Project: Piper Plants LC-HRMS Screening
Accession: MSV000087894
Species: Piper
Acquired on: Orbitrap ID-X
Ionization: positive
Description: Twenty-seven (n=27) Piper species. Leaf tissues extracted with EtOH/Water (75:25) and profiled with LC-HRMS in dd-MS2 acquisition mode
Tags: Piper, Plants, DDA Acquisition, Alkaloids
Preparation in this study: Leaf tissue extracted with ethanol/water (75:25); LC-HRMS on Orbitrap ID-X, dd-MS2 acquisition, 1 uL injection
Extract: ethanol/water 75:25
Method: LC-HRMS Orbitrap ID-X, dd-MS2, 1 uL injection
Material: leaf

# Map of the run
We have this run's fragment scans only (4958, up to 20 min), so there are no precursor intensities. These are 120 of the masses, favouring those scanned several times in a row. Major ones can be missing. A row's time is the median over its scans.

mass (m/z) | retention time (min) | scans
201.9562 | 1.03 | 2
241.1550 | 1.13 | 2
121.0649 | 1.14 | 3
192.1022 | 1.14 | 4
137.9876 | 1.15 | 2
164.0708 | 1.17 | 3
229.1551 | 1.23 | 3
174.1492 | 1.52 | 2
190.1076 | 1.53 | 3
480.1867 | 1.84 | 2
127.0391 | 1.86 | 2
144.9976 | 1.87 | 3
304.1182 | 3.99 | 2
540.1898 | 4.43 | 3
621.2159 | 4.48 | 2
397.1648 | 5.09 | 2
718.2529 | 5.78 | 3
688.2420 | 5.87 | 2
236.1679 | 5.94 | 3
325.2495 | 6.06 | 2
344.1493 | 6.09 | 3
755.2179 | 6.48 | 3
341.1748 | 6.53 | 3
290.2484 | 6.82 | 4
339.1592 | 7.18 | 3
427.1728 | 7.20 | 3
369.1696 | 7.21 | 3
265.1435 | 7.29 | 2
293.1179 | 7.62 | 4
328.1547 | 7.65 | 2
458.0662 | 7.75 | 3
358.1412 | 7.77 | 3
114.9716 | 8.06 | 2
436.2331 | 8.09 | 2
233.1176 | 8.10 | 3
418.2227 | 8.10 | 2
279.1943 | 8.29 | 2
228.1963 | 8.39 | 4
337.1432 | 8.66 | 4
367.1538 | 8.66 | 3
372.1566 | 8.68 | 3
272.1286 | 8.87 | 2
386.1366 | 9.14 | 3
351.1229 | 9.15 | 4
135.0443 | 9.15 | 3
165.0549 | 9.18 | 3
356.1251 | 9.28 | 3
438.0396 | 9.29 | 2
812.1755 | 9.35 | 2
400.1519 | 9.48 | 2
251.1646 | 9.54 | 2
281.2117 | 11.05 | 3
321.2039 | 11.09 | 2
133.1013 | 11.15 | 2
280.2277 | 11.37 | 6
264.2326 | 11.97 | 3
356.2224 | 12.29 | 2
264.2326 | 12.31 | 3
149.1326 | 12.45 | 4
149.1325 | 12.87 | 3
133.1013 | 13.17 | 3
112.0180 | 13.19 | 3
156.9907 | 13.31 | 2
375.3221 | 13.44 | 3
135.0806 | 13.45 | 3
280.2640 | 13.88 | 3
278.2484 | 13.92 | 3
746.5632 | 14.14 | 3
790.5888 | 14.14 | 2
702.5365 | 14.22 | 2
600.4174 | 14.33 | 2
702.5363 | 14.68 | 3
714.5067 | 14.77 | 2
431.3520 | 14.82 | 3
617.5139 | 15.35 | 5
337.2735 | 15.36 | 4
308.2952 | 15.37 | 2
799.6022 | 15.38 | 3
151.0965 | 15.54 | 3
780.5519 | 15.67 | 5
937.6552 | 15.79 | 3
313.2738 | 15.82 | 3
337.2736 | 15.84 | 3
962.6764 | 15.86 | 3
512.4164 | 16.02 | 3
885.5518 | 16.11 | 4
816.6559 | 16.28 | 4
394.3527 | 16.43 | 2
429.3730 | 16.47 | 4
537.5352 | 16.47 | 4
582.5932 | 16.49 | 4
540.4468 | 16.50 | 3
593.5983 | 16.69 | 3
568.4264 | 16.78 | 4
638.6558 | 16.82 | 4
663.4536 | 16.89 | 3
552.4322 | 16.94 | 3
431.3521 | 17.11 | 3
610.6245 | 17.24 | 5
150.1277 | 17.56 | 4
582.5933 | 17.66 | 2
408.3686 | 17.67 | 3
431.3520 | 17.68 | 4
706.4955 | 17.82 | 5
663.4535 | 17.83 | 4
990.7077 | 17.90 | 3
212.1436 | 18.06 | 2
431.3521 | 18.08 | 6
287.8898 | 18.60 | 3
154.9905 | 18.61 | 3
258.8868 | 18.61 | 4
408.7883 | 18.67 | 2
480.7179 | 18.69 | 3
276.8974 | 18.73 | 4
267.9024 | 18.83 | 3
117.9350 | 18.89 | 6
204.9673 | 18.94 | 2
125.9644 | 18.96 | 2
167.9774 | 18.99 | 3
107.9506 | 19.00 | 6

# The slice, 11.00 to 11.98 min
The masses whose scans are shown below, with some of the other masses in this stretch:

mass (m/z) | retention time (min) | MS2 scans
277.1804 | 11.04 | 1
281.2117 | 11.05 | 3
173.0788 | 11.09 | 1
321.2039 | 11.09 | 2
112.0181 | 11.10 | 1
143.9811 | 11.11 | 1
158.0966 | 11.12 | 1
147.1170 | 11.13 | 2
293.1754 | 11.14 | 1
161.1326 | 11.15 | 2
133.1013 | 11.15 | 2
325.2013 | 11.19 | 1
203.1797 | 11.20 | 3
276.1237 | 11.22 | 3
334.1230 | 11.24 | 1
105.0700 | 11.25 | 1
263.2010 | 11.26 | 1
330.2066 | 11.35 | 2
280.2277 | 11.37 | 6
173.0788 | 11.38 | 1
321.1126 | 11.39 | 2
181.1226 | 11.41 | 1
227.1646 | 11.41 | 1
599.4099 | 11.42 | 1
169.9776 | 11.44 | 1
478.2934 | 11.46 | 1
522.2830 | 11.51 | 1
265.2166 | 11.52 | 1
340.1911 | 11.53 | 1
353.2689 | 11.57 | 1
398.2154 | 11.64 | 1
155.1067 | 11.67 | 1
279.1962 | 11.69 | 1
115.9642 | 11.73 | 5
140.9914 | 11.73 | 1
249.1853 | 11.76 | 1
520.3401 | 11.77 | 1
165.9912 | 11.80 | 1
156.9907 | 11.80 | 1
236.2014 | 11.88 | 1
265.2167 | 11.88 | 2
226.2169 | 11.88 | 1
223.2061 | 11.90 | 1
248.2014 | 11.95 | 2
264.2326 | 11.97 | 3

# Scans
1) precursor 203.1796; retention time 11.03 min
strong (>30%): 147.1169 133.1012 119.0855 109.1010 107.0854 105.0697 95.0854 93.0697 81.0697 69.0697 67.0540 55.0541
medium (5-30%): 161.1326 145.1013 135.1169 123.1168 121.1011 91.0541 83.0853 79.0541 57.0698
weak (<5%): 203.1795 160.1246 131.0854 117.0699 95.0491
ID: Ion formula C15H23+; adduct and structure open. Confidence 1.00.
Assigned peaks:
- 55.0541 C4H7+ loss of C11H16
- 57.0698 C4H9+ loss of C11H14
- 67.0540 C5H7+ loss of C10H16
- 69.0697 C5H9+ loss of C10H14
- 79.0541 C6H7+ loss of C9H16
- 81.0697 C6H9+ loss of C9H14
- 83.0853 C6H11+ loss of C9H12
- 91.0541 C7H7+ loss of C8H16
- 93.0697 C7H9+ loss of C8H14
- 95.0854 C7H11+ loss of C8H12
- 105.0697 C8H9+ loss of C7H14
- 107.0854 C8H11+ loss of C7H12
- 109.1010 C8H13+ loss of C7H10
- 119.0855 C9H11+ loss of C6H12
- 121.1011 C9H13+ loss of C6H10
- 123.1168 C9H15+ loss of C6H8
- 131.0854 C10H11+ loss of C5H12
- 133.1012 C10H13+ loss of C5H10
- 135.1169 C10H15+ loss of C5H8
- 145.1013 C11H13+ loss of C4H10
- 147.1169 C11H15+ loss of C4H8
- 161.1326 C12H17+ loss of C3H6
- 203.1795 precursor

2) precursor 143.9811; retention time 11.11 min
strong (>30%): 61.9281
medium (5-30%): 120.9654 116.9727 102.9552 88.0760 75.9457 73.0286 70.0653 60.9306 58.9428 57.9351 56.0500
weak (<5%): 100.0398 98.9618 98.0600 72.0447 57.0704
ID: Reads as inorganic or metal-containing ion. Confidence 0.80.

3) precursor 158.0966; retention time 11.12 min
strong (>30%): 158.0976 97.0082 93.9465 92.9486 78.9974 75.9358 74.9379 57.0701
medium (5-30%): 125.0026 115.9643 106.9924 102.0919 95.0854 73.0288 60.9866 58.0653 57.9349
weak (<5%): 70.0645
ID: Ion formula probably C11H12N+. Another ion of the same compound would help confirm this. Some main peaks are unassigned, so the spectrum may be mixed.

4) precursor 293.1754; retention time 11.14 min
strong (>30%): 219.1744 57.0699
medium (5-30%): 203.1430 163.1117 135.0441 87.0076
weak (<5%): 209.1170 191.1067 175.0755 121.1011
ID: Ion C17H25O4+, likely [M+H]+ of C17H24O4; structure open. Confidence 0.99.
Possible structures for C17H24O4 [M+H]+ (probability):
- 48% 3-(3,5-ditert-butyl-4-hydroxyphenyl)-2-oxopropanoic acid, CC(C)(C)c1cc(CC(=O)C(=O)O)cc(C(C)(C)C)c1O
- 52% none of these
Assigned peaks:
- 57.0699 C4H9+
- 87.0076 C3H3O3+
- 135.0441 C8H7O2+ loss of C9H18O2
- 163.1117 C11H15O+ loss of C6H10O3
- 175.0755 C11H11O2+ loss of C6H14O2
- 203.1430 C14H19O+ loss of C3H6O3
- 209.1170 C12H17O3+ loss of C5H8O
- 219.1744 C15H23O+ loss of C2H2O3

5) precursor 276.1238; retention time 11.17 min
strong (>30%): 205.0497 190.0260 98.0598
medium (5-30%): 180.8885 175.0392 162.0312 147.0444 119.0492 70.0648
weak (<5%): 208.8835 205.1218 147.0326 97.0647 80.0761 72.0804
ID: Ion C15H18NO4+, likely [M+H]+ of C15H17NO4; structure open. Confidence 0.99.
Possible structures for C15H17NO4 [M+H]+ (probability):
- 49% COc1cc2c(cc1C=CC(=O)N1CCCC1)OCO2
- 5% COc1cc(C=CC(=O)N2CCCC2)cc2c1OCO2
- 46% none of these
Assigned peaks:
- 70.0648 C4H8N+
- 98.0598 C5H8NO+ loss of C10H10O3
- 119.0492 C8H7O+ loss of C7H11NO3
- 147.0444 C9H7O2+ loss of C6H11NO2
- 175.0392 C10H7O3+ loss of C5H11NO
- 190.0260 C10H6O4+•
- 205.0497 C11H9O4+ loss of C4H9N
- 205.1218 C13H17O2+ loss of C2HNO2

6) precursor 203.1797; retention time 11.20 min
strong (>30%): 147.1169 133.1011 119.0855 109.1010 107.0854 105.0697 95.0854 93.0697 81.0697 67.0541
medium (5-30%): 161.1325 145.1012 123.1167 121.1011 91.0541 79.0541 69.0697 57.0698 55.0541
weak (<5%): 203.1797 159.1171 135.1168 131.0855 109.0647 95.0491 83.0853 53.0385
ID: Ion formula C15H23+; adduct and structure open. Confidence 1.00.
Assigned peaks:
- 55.0541 C4H7+ loss of C11H16
- 57.0698 C4H9+ loss of C11H14
- 67.0541 C5H7+ loss of C10H16
- 69.0697 C5H9+ loss of C10H14
- 79.0541 C6H7+ loss of C9H16
- 81.0697 C6H9+ loss of C9H14
- 83.0853 C6H11+ loss of C9H12
- 91.0541 C7H7+ loss of C8H16
- 93.0697 C7H9+ loss of C8H14
- 95.0854 C7H11+ loss of C8H12
- 105.0697 C8H9+ loss of C7H14
- 107.0854 C8H11+ loss of C7H12
- 109.1010 C8H13+ loss of C7H10
- 119.0855 C9H11+ loss of C6H12
- 121.1011 C9H13+ loss of C6H10
- 123.1167 C9H15+ loss of C6H8
- 133.1011 C10H13+ loss of C5H10
- 135.1168 C10H15+ loss of C5H8
- 145.1012 C11H13+ loss of C4H10
- 147.1169 C11H15+ loss of C4H8
- 161.1325 C12H17+ loss of C3H6
- 203.1797 precursor

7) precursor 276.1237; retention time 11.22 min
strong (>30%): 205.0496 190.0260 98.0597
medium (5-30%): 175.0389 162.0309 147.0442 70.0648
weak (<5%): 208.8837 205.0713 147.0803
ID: Ion C15H18NO4+, likely [M+H]+ of C15H17NO4; structure open. Confidence 0.99.
Possible structures for C15H17NO4 [M+H]+ (probability):
- 49% COc1cc2c(cc1C=CC(=O)N1CCCC1)OCO2
- 5% COc1cc(C=CC(=O)N2CCCC2)cc2c1OCO2
- 46% none of these
Assigned peaks:
- 70.0648 C4H8N+
- 98.0597 C5H8NO+ loss of C10H10O3
- 147.0442 C9H7O2+ loss of C6H11NO2
- 175.0389 C10H7O3+ loss of C5H11NO
- 190.0260 C10H6O4+•
- 205.0496 C11H9O4+ loss of C4H9N

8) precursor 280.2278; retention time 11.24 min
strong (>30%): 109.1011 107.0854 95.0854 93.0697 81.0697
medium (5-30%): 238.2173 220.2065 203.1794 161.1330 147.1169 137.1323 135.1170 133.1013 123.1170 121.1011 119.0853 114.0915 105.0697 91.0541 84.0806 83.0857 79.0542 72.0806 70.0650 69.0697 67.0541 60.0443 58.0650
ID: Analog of Sclareolide (CC1(C)CCCC2(C)C1CCC1(C)OC(=O)CC12); mass difference +29.0265, +CH3N. Ion C17H30NO2+, neutral C17H29NO2. Treat the relationship as a lead only.
Assigned peaks:
- 67.0541 C5H7+
- 69.0697 C5H9+
- 70.0650 C4H8N+
- 72.0806 C4H10N+
- 79.0542 C6H7+
- 81.0697 C6H9+ loss of C11H21NO2
- 83.0857 C6H11+ loss of C11H19NO2
- 84.0806 C5H10N+ loss of C12H20O2
- 91.0541 C7H7+ loss of C10H23NO2
- 93.0697 C7H9+ loss of C10H21NO2
- 95.0854 C7H11+ loss of C10H19NO2
- 105.0697 C8H9+ loss of C9H21NO2
- 107.0854 C8H11+ loss of C9H19NO2
- 109.1011 C8H13+ loss of C9H17NO2
- 114.0915 C6H12NO+ loss of C11H18O
- 119.0853 C9H11+ loss of C8H19NO2
- 121.1011 C9H13+ loss of C8H17NO2
- 133.1013 C10H13+ loss of C7H17NO2
- 135.1170 C10H15+ loss of C7H15NO2
- 220.2065 C15H26N+ loss of C2H4O2

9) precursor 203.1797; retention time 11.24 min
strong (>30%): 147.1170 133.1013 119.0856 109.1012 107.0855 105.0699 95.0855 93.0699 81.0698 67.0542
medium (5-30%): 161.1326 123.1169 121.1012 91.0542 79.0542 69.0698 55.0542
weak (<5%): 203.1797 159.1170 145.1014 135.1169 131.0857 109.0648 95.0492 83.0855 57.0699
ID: Ion formula C15H23+; adduct and structure open. Confidence 1.00.
Assigned peaks:
- 55.0542 C4H7+ loss of C11H16
- 67.0542 C5H7+ loss of C10H16
- 69.0698 C5H9+ loss of C10H14
- 79.0542 C6H7+ loss of C9H16
- 81.0698 C6H9+ loss of C9H14
- 91.0542 C7H7+ loss of C8H16
- 93.0699 C7H9+ loss of C8H14
- 95.0855 C7H11+ loss of C8H12
- 105.0699 C8H9+ loss of C7H14
- 107.0855 C8H11+ loss of C7H12
- 109.1012 C8H13+ loss of C7H10
- 119.0856 C9H11+ loss of C6H12
- 121.1012 C9H13+ loss of C6H10
- 123.1169 C9H15+ loss of C6H8
- 133.1013 C10H13+ loss of C5H10
- 135.1169 C10H15+ loss of C5H8
- 145.1014 C11H13+ loss of C4H10
- 147.1170 C11H15+ loss of C4H8
- 161.1326 C12H17+ loss of C3H6
- 203.1797 precursor

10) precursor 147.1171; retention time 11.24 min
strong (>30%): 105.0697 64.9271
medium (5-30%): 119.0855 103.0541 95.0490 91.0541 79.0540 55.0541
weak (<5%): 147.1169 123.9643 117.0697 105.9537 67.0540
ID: Ion formula C11H15+; adduct and structure open. Confidence 0.98.
Assigned peaks:
- 55.0541 C4H7+ loss of C7H8
- 79.0540 C6H7+ loss of C5H8
- 91.0541 C7H7+ loss of C4H8
- 103.0541 C8H7+ loss of C3H8
- 105.0697 C8H9+ loss of C3H6
- 117.0697 C9H9+ loss of C2H6
- 119.0855 C9H11+ loss of C2H4
- 147.1169 precursor

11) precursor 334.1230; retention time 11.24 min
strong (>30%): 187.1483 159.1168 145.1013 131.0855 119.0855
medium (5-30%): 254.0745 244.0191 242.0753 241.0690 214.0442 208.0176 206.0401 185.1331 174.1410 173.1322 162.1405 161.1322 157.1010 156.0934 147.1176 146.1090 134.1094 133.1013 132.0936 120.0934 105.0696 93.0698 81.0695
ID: Small ions: 173.1322 C13H17+, 161.1322 C12H17+, 159.1168 C12H15+, 157.1010 C12H13+, 145.1013 C11H13+, 133.1013 C10H13+, 131.0855 C10H11+, 119.0855 C9H11+, 105.0696 C8H9+, 93.0698 C7H9+, 81.0695 C6H9+. Candidate ion formulas, none certain: C16H20N3O3S+ 0.24.

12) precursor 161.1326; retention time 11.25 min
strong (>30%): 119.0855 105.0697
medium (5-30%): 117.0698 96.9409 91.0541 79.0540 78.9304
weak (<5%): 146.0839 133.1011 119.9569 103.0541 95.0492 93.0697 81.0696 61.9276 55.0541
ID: Ion formula C12H17+; adduct and structure open. Confidence 1.00.
Assigned peaks:
- 79.0540 C6H7+ loss of C6H10
- 81.0696 C6H9+ loss of C6H8
- 91.0541 C7H7+ loss of C5H10
- 105.0697 C8H9+ loss of C4H8
- 117.0698 C9H9+ loss of C3H8
- 119.0855 C9H11+ loss of C3H6
- 133.1011 C10H13+ loss of C2H4

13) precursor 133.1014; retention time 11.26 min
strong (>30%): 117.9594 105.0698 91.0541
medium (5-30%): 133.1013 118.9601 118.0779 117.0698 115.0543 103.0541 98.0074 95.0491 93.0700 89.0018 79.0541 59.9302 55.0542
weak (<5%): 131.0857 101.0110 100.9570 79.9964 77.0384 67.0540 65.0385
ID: Ion formula C10H13+; adduct and structure open. Confidence 1.00.
Assigned peaks:
- 55.0542 C4H7+ loss of C6H6
- 65.0385 C5H5+ loss of C5H8
- 79.0541 C6H7+ loss of C4H6
- 91.0541 C7H7+ loss of C3H6
- 93.0700 C7H9+ loss of C3H4
- 103.0541 C8H7+ loss of C2H6
- 105.0698 C8H9+ loss of C2H4
- 117.0698 C9H9+ loss of CH4
- 133.1013 precursor

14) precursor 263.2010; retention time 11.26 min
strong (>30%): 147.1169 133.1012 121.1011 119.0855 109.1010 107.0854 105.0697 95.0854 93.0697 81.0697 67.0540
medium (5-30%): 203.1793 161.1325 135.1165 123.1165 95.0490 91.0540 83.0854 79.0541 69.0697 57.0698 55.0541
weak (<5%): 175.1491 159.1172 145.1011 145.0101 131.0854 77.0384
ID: Ion formula C17H27O2+; adduct and structure open. Confidence 1.00.
Assigned peaks:
- 55.0541 C4H7+
- 57.0698 C4H9+
- 67.0540 C5H7+ loss of C12H20O2
- 69.0697 C5H9+ loss of C12H18O2
- 79.0541 C6H7+ loss of C11H20O2
- 81.0697 C6H9+ loss of C11H18O2
- 83.0854 C6H11+ loss of C11H16O2
- 91.0540 C7H7+ loss of C10H20O2
- 93.0697 C7H9+ loss of C10H18O2
- 95.0490 C6H7O+ loss of C11H20O
- 95.0854 C7H11+ loss of C10H16O2
- 105.0697 C8H9+ loss of C9H18O2
- 107.0854 C8H11+ loss of C9H16O2
- 109.1010 C8H13+ loss of C9H14O2
- 119.0855 C9H11+ loss of C8H16O2
- 121.1011 C9H13+ loss of C8H14O2
- 123.1165 C9H15+ loss of C8H12O2
- 131.0854 C10H11+ loss of C7H16O2
- 133.1012 C10H13+ loss of C7H14O2
- 135.1165 C10H15+ loss of C7H12O2
- 147.1169 C11H15+ loss of C6H12O2
- 159.1172 C12H15+ loss of C5H12O2
- 161.1325 C12H17+ loss of C5H10O2
- 203.1793 C15H23+ loss of C2H4O2

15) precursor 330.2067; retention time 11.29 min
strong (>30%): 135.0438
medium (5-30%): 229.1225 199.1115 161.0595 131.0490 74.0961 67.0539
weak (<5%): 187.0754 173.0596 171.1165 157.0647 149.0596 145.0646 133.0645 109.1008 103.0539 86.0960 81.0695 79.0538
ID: Ion formula C20H28NO3+; adduct and structure open. Confidence 1.00. Likely class: Benzodioxoles.
Assigned peaks:
- 67.0539 C5H7+
- 74.0961 C4H12N+
- 131.0490 C9H7O+ loss of C11H21NO2
- 135.0438 C8H7O2+ loss of C12H21NO
- 161.0595 C10H9O2+ loss of C10H19NO
- 199.1115 C14H15O+ loss of C6H13NO2
- 229.1225 C15H17O2+ loss of C5H11NO

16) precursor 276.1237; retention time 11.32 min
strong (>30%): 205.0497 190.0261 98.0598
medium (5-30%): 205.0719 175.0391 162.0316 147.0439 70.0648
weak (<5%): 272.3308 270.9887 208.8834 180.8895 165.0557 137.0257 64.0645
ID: Ion C15H18NO4+, likely [M+H]+ of C15H17NO4; structure open. Confidence 0.99.
Possible structures for C15H17NO4 [M+H]+ (probability):
- 49% COc1cc2c(cc1C=CC(=O)N1CCCC1)OCO2
- 5% COc1cc(C=CC(=O)N2CCCC2)cc2c1OCO2
- 46% none of these
Assigned peaks:
- 70.0648 C4H8N+
- 98.0598 C5H8NO+ loss of C10H10O3
- 147.0439 C9H7O2+ loss of C6H11NO2
- 175.0391 C10H7O3+ loss of C5H11NO
- 190.0261 C10H6O4+•
- 205.0497 C11H9O4+ loss of C4H9N

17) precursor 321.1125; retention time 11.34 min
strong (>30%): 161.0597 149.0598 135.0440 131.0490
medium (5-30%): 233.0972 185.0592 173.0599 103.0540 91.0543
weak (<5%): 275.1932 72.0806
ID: Ion formula C20H17O4+; adduct and structure open. Confidence 0.99.
Assigned peaks:
- 91.0543 C7H7+
- 103.0540 C8H7+
- 131.0490 C9H7O+ loss of C11H10O3
- 135.0440 C8H7O2+ loss of C12H10O2
- 149.0598 C9H9O2+ loss of C11H8O2
- 161.0597 C10H9O2+ loss of C10H8O2
- 173.0599 C11H9O2+ loss of C9H8O2
- 185.0592 C12H9O2+ loss of C8H8O2

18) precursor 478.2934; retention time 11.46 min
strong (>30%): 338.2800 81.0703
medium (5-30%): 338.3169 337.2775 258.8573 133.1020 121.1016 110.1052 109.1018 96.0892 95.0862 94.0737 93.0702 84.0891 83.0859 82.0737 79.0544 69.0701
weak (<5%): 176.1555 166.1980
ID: Ion formula probably C23H45NO7P+. Confidence 0.61.
Assigned peaks:
- 69.0701 C5H9+
- 79.0544 C6H7+
- 81.0703 C6H9+
- 83.0859 C6H11+
- 93.0702 C7H9+
- 95.0862 C7H11+
- 109.1018 C8H13+
- 121.1016 C9H13+
- 133.1020 C10H13+

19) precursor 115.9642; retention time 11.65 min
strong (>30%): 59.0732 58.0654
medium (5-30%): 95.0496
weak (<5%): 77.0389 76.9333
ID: No confident match or formula.

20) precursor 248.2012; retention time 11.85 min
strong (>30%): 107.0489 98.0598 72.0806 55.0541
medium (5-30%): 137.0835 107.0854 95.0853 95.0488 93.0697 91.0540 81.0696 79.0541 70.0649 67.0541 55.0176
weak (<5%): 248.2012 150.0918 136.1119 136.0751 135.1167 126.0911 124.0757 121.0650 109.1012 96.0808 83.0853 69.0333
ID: Ion C16H26NO+, likely [M+H]+ of C16H25NO; structure open. Confidence 0.96.
Assigned peaks:
- 55.0176 C3H3O+ loss of C13H23N
- 55.0541 C4H7+ loss of C12H19NO
- 67.0541 C5H7+ loss of C11H19NO
- 70.0649 C4H8N+ loss of C12H18O
- 72.0806 C4H10N+ loss of C12H16O
- 79.0541 C6H7+ loss of C10H19NO
- 81.0696 C6H9+ loss of C10H17NO
- 83.0853 C6H11+ loss of C10H15NO
- 91.0540 C7H7+ loss of C9H19NO
- 93.0697 C7H9+ loss of C9H17NO
- 95.0488 C6H7O+ loss of C10H19N
- 95.0853 C7H11+ loss of C9H15NO
- 98.0598 C5H8NO+ loss of C11H18
- 107.0489 C7H7O+ loss of C9H19N
- 107.0854 C8H11+ loss of C8H15NO
- 124.0757 C7H10NO+ loss of C9H16
- 137.0835 C8H11NO+•
- 248.2012 precursor

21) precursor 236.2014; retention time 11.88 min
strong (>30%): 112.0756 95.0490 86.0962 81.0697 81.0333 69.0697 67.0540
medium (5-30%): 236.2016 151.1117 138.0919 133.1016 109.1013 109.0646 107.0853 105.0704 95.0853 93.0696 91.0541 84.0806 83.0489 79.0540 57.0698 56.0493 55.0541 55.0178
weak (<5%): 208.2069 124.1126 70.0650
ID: Tentatively the lipid FA 10:2 amide of piperidine (C15H25NO, [M+H]+). Confidence 0.57.
Assigned peaks:
- 55.0178 C3H3O+ loss of C12H23N
- 55.0541 C4H7+ loss of C11H19NO
- 56.0493 C3H6N+ loss of C12H20O
- 57.0698 C4H9+ loss of C11H17NO
- 67.0540 C5H7+ loss of C10H19NO
- 69.0697 C5H9+ loss of C10H17NO
- 79.0540 C6H7+ loss of C9H19NO
- 81.0333 C5H5O+ loss of C10H21N
- 81.0697 C6H9+ loss of C9H17NO
- 83.0489 C5H7O+ loss of C10H19N
- 84.0806 C5H10N+ loss of C10H16O
- 86.0962 C5H12N+ loss of C10H14O
- 91.0541 C7H7+ loss of C8H19NO
- 93.0696 C7H9+ loss of C8H17NO
- 95.0490 C6H7O+ loss of C9H19N
- 95.0853 C7H11+ loss of C8H15NO
- 105.0704 C8H9+ loss of C7H17NO
- 107.0853 C8H11+ loss of C7H15NO
- 109.0646 C7H9O+ loss of C8H17N
- 109.1013 C8H13+ loss of C7H13NO
- 112.0756 C6H10NO+ loss of C9H16
- 133.1016 C10H13+ loss of C5H13NO
- 138.0919 C8H12NO+ loss of C7H14
- 151.1117 C10H15O+ loss of C5H11N
- 236.2016 precursor

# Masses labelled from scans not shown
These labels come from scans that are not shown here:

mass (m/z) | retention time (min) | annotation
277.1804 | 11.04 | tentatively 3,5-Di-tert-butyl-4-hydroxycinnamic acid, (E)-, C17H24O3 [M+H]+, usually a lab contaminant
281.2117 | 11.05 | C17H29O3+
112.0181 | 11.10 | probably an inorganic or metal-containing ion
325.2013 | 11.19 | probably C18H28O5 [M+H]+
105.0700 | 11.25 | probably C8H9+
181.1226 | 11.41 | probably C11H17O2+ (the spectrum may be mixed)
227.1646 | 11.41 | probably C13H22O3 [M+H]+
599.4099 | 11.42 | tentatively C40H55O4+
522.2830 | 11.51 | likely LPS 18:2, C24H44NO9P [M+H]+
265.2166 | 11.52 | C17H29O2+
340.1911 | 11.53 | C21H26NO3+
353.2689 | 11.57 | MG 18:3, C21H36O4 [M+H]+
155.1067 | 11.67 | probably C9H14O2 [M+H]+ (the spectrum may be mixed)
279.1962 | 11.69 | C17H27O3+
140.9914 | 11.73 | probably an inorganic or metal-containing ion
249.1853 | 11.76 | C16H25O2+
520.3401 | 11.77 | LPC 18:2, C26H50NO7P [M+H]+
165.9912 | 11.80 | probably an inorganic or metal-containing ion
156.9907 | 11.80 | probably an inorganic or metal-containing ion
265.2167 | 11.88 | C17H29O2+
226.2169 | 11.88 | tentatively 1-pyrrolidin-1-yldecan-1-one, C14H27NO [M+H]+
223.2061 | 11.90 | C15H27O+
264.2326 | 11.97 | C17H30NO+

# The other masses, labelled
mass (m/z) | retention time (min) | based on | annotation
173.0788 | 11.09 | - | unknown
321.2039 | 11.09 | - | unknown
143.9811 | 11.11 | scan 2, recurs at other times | probably an inorganic or metal-containing ion (perhaps background, or a peak's tail)
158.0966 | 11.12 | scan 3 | tentatively C11H12N+ (the spectrum may be mixed)
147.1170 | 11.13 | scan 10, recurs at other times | C11H15+ (perhaps background, or a peak's tail)
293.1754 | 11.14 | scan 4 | probably C17H24O4 [M+H]+
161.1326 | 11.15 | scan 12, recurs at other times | C12H17+ (perhaps background, or a peak's tail)
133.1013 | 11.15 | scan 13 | C10H13+
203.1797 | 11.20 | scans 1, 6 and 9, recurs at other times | C15H23+ (perhaps background, or a peak's tail)
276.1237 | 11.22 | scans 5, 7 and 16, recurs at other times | probably C15H17NO4 [M+H]+ (perhaps background, or a peak's tail)
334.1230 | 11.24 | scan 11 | unknown
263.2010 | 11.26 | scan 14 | C17H27O2+
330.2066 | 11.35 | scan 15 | C20H28NO3+
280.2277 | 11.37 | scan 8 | C17H30NO2+
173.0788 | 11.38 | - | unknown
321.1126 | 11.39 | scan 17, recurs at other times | C20H17O4+ (perhaps background, or a peak's tail)
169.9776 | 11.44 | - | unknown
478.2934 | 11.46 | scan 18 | tentatively C23H45NO7P+
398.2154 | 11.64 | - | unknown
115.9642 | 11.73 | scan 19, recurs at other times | unknown (perhaps background, or a peak's tail)
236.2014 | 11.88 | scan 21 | tentatively FA 10:2 amide of piperidine, C15H25NO [M+H]+
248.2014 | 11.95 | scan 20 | probably C16H25NO [M+H]+